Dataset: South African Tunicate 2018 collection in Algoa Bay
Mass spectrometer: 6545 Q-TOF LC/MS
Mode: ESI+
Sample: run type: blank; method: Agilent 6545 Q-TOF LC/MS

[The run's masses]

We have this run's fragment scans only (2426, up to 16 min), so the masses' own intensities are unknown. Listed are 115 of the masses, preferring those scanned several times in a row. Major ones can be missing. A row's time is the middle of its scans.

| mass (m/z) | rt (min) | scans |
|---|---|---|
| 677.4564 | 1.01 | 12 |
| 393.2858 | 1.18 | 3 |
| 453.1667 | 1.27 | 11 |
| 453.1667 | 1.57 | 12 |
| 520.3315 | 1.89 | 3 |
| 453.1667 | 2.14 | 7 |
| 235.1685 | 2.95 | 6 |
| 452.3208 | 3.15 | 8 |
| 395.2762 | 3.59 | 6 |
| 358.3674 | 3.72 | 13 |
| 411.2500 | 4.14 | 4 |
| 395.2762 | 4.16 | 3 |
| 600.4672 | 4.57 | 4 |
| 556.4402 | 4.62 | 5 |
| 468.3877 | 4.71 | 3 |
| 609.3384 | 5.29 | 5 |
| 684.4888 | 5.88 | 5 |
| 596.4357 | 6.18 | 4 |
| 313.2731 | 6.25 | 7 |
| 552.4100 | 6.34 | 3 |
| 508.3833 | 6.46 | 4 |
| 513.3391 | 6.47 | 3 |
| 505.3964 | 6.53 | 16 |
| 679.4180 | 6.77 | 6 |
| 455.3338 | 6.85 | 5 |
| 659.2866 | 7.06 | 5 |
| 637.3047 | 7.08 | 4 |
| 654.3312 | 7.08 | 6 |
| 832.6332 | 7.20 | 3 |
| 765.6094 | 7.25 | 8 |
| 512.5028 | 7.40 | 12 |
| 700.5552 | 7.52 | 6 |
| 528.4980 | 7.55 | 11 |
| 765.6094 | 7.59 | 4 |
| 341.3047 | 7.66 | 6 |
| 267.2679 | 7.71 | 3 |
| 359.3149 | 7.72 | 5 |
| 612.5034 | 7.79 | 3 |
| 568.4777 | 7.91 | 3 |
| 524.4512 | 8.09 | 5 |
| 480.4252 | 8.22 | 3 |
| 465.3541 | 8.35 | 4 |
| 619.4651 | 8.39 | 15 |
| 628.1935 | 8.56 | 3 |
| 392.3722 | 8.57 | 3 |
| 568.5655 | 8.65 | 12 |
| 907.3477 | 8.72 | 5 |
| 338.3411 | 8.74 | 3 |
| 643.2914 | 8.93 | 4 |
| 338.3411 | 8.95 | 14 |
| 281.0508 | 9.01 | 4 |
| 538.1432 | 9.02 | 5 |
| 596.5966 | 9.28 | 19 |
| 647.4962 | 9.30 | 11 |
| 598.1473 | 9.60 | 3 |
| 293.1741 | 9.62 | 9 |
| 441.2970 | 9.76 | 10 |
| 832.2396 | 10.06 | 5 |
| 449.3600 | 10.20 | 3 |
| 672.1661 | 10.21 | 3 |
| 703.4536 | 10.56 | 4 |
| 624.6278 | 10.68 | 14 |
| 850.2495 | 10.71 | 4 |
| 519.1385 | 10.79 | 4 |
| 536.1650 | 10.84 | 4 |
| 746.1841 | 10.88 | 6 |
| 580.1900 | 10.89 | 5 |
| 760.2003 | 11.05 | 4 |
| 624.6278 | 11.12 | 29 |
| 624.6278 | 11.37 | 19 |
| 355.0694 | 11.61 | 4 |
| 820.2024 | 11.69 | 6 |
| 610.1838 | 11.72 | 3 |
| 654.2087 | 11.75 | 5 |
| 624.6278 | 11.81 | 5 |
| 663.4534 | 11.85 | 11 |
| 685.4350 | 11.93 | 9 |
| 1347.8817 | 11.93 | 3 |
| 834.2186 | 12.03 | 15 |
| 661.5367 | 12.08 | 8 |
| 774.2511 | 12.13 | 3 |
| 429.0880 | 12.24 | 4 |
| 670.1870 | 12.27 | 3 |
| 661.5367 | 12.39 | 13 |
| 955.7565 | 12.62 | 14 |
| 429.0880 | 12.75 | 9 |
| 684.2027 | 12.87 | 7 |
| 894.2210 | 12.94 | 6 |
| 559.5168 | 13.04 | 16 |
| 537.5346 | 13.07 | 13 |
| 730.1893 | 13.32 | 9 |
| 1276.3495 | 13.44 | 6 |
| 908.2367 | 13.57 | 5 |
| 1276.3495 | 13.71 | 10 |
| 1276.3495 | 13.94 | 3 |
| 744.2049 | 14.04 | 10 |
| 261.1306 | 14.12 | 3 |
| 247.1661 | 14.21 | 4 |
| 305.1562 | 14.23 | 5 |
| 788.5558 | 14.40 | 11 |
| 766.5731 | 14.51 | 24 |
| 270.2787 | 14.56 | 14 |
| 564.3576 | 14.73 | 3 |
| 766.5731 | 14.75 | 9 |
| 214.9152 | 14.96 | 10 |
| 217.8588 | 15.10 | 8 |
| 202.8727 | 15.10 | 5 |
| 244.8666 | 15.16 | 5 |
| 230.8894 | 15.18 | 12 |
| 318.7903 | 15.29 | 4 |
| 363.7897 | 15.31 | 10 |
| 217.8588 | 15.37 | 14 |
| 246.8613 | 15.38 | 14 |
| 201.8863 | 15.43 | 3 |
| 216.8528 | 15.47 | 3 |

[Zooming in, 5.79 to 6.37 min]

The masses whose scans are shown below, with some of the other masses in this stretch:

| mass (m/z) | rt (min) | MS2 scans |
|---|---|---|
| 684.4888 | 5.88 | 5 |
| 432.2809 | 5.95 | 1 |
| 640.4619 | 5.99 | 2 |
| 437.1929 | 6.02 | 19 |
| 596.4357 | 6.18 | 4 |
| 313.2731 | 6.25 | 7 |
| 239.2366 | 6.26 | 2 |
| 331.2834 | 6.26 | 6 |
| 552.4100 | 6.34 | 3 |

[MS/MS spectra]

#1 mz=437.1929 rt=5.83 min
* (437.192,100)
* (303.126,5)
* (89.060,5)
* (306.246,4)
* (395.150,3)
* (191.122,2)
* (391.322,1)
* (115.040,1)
Tentative composition C24H30NaO6+. This scan alone may not settle the call.

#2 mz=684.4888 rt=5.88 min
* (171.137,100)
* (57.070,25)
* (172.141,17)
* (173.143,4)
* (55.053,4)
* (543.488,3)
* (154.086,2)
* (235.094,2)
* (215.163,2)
C34H70NO12+; most likely C34H66O12 as [M+NH4]+. No structure assigned. (p = 0.81).
Structure candidates for C34H66O12 [M+NH4]+, most likely first: CCCCCCCC(=O)OCCOCCOCCOCCOCCOCCOCCOCCOCCOC(=O)CCCCCCC: 46%; CCCCC(CC)C(=O)OCCOCCOCCOCCOCCOCCOCCOCCOCCOC(=O)C(CC)CCCC: 9%; CCCCCCCC(=O)OCCOCCOCCOCCOCCOCCOCCOCCOCCOC(=O)C(CC)CCCC: 4%; other: 41%
Peaks: 57.070 = C4H9+; 171.137 = C10H19O2+

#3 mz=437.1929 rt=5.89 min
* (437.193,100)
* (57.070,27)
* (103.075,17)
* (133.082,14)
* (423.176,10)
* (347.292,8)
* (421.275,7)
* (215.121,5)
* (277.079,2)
Tentative composition C24H30NaO6+. This scan alone may not settle the call. (p = 0.88).
Structure candidates for C24H30O6 [M+Na]+, most likely first: Eplerenone, COC(=O)C1CC2=CC(=O)CCC2(C)C23OC2CC2(C)C(CCC24CCC(=O)O4)C13: 35%; other: 65%
Peaks: 57.070 = C4H9+; 103.075 = C5H11O2+; 423.176 = C23H28NaO6+ (loss of CH2); 437.193 = C24H30NaO6+ (precursor)

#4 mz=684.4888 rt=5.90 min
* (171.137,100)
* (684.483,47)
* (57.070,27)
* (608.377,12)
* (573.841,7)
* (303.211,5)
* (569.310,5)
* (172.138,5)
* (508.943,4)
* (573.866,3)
C34H70NO12+; most likely C34H66O12 as [M+NH4]+. No structure assigned. (p = 0.79).
Structure candidates for C34H66O12 [M+NH4]+, most likely first: CCCCCCCC(=O)OCCOCCOCCOCCOCCOCCOCCOCCOCCOC(=O)CCCCCCC: 46%; CCCCC(CC)C(=O)OCCOCCOCCOCCOCCOCCOCCOCCOCCOC(=O)C(CC)CCCC: 9%; CCCCCCCC(=O)OCCOCCOCCOCCOCCOCCOCCOCCOCCOC(=O)C(CC)CCCC: 4%; other: 41%
Peaks: 57.070 = C4H9+; 171.137 = C10H19O2+; 303.211 = C23H27+; 684.483 = C34H70NO12+ (precursor)

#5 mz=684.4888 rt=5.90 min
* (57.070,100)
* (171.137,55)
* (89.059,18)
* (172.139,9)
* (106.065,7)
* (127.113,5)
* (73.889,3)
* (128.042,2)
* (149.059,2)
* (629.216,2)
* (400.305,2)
C34H70NO12+; most likely C34H66O12 as [M+NH4]+. No structure assigned. This scan alone may not settle the call. (p = 0.77).
Structure candidates for C34H66O12 [M+NH4]+, most likely first: CCCCCCCC(=O)OCCOCCOCCOCCOCCOCCOCCOCCOCCOC(=O)CCCCCCC: 33%; CCCCC(CC)C(=O)OCCOCCOCCOCCOCCOCCOCCOCCOCCOC(=O)C(CC)CCCC: 6%; CCCCCCCC(=O)OCCOCCOCCOCCOCCOCCOCCOCCOCCOC(=O)C(CC)CCCC: 3%; other: 58%
Peaks: 57.070 = C4H9+; 89.059 = C4H9O2+; 127.113 = C8H15O+

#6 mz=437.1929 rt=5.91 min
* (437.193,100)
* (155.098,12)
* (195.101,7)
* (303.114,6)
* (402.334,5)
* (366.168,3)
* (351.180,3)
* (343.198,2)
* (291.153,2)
Tentative composition C24H30NaO6+. This scan alone may not settle the call.

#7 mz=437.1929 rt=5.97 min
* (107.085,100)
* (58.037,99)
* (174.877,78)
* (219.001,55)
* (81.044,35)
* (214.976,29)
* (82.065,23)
Tentative composition C24H30NaO6+. This scan alone may not settle the call. Much of the strong signal is not assigned to this ion.

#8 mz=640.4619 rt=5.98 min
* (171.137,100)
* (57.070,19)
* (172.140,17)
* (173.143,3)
C32H66NO11+; most likely C32H62O11 as [M+NH4]+. No structure assigned. (p = 0.71).
Structure candidates for C32H62O11 [M+NH4]+, most likely first: CCCCC(CC)C(=O)OCCOCCOCCOCCOCCOCCOCCOCCOC(=O)C(CC)CCCC: 31%; CCCCCCCC(=O)OCCOCCOCCOCCOCCOCCOCCOCCOC(=O)CCCCCCC: 5%; CCCCCCCC(=O)OCCOCCOCCOCCOCCOCCOCCOCCOC(=O)C(CC)CCCC: 4%; other: 60%
Peaks: 57.070 = C4H9+; 171.137 = C10H19O2+

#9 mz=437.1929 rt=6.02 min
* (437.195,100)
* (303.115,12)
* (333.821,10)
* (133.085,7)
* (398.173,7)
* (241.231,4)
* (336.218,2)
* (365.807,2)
Tentative composition C24H30NaO6+. This scan alone may not settle the call.

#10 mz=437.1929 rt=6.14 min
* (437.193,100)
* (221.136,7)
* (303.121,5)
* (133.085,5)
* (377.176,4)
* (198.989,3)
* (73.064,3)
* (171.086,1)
Tentative composition C24H30NaO6+. This scan alone may not settle the call.

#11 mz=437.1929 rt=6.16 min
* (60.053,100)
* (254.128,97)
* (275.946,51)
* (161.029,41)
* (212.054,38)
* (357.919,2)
Tentative composition C24H30NaO6+. This scan alone may not settle the call. Much of the strong signal is not assigned to this ion.

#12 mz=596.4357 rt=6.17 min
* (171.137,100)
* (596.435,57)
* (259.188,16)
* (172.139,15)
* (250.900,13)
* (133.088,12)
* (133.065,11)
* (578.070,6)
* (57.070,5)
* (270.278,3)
C30H62NO10+; most likely C30H58O10 as [M+NH4]+. No structure assigned. (p = 0.88).
Structure candidates for C30H58O10 [M+NH4]+, most likely first: CCCCC(CC)C(=O)OCCOCCOCCOCCOCCOCCOCCOC(=O)C(CC)CCCC: 30%; other: 70%
Peaks: 57.070 = C4H9+; 133.065 = C9H9O+; 171.137 = C10H19O2+; 596.435 = C30H62NO10+ (precursor)

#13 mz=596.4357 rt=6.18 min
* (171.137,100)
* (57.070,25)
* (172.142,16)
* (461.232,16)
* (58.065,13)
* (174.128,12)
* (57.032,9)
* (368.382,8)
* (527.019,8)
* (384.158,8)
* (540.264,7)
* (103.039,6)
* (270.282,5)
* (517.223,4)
C30H62NO10+; most likely C30H58O10 as [M+NH4]+. No structure assigned. This scan alone may not settle the call. (p = 0.90).
Structure candidates for C30H58O10 [M+NH4]+, most likely first: CCCCCCCC(=O)OCCOCCOCCOCCOCCOCCOCCOC(=O)CCCCCCC: 42%; CCCCCCCCCC(=O)OCCOCCOCCOCCOCCOCCOCCOC(=O)CCCCC: 18%; CCCCCCCC(=O)OCCOCCOCCOCCOCCOCCOCCOC(=O)C(CC)CCCC: 3%; other: 37%
Peaks: 57.070 = C4H9+; 103.039 = C4H7O3+; 171.137 = C10H19O2+; 174.128 = C12H16N+

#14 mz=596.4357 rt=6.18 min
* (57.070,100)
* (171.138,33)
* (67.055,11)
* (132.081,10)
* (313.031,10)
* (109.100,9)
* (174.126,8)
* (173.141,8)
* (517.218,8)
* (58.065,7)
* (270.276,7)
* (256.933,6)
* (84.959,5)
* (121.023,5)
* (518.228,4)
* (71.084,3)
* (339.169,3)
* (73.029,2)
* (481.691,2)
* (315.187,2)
Tentative composition C30H62NO10+. (p = 0.53).
Peaks: 57.070 = C4H9+; 67.055 = C5H7+; 109.100 = C8H13+; 171.138 = C10H19O2+

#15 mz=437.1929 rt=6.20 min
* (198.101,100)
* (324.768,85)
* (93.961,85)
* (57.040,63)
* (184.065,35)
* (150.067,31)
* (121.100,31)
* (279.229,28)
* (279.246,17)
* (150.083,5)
Tentative composition C24H30NaO6+. This scan alone may not settle the call. Much of the strong signal is not assigned to this ion.

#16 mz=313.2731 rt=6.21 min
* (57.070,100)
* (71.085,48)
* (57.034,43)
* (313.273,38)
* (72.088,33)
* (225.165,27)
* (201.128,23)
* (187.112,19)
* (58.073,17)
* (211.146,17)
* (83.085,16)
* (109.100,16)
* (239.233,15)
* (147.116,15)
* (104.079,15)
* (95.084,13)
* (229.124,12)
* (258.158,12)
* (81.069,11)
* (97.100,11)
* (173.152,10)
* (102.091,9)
Ion formula C19H37O3+; adduct and structure open.

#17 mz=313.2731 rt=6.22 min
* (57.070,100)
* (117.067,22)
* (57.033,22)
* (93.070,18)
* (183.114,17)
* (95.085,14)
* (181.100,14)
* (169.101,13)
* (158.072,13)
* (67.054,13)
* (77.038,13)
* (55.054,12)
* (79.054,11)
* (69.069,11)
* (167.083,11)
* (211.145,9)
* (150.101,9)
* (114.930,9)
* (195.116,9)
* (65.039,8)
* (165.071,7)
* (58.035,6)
Tentative composition C19H37O3+. (p = 0.87).
Peaks: 55.054 = C4H7+; 57.033 = C3H5O+; 57.070 = C4H9+; 65.039 = C5H5+; 67.054 = C5H7+; 69.069 = C5H9+; 77.038 = C6H5+; 79.054 = C6H7+; 93.070 = C7H9+; 95.085 = C7H11+

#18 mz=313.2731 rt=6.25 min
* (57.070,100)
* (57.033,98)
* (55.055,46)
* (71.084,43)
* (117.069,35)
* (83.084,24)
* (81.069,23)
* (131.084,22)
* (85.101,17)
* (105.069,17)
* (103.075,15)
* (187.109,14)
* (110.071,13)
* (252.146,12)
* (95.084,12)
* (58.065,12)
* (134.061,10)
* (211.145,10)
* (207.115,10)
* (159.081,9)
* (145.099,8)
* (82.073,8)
Ion formula C19H37O3+; adduct and structure open. (p = 1.00).
Peaks: 55.055 = C4H7+; 57.033 = C3H5O+; 57.070 = C4H9+; 81.069 = C6H9+; 85.101 = C6H13+; 103.075 = C5H11O2+; 105.069 = C8H9+; 117.069 = C9H9+; 131.084 = C10H11+

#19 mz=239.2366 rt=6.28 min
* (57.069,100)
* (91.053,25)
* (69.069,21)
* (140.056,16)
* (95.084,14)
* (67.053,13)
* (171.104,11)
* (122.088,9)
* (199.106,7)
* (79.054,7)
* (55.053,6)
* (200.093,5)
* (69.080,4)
C16H31O+; most likely C16H30O as [M+H]+. No structure assigned. (p = 0.72).
Structure candidates for C16H30O [M+H]+, most likely first: hexadec-11-enal, CCCCC=CCCCCCCCCCC=O: 5%; 2-hexadecenal, CCCCCCCCCCCCCC=CC=O: 3%; 9-hexadecenal, CCCCCCC=CCCCCCCCC=O: 3%; other: 89%
Peaks: 57.069 = C4H9+; 67.053 = C5H7+; 79.054 = C6H7+; 95.084 = C7H11+

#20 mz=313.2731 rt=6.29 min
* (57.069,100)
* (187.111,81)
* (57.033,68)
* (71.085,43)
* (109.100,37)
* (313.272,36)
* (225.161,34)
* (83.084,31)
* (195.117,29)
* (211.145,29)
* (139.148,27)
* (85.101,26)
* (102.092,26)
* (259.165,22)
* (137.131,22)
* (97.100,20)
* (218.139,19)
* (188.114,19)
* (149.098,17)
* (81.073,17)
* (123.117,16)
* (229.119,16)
Ion formula C19H37O3+; adduct and structure open.

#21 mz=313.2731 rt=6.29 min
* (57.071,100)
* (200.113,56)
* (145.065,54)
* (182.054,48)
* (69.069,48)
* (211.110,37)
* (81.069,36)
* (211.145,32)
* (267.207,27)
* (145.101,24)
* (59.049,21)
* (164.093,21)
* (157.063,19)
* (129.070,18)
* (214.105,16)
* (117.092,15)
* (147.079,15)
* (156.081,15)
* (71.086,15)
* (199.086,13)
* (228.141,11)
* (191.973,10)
Tentative composition C19H37O3+.

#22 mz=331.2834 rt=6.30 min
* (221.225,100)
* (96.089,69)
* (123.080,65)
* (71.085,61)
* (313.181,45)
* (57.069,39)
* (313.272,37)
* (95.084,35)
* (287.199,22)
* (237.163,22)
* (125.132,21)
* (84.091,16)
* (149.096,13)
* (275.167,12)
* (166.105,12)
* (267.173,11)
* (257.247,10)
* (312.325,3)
Tentative composition C19H39O4+.

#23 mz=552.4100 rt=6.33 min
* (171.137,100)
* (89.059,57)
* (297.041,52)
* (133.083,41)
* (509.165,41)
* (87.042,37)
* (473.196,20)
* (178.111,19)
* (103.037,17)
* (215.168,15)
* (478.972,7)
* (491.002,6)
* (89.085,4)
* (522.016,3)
Tentative composition C28H58NO9+.

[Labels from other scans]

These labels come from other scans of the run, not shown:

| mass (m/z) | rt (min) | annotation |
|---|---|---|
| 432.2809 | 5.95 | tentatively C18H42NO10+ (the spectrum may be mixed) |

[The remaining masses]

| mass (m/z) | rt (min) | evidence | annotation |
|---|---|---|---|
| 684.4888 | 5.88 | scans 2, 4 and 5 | probably C34H66O12 [M+NH4]+, in a PEG-type series, so probably a contaminant |
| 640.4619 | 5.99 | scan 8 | probably C32H62O11 [M+NH4]+, in a PEG-type series, so probably a contaminant |
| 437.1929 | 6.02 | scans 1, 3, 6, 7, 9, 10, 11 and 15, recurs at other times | tentatively C24H30NaO6+ (perhaps background, or a peak's tail) |
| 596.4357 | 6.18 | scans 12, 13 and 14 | probably C30H58O10 [M+NH4]+, in a PEG-type series, so probably a contaminant |
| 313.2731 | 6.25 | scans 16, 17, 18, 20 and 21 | probably C19H37O3+ |
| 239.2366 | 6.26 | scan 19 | probably C16H30O [M+H]+ |
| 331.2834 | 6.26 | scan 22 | tentatively C19H39O4+ |
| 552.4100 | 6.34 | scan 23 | tentatively C28H58NO9+, in a PEG-type series, so probably a contaminant |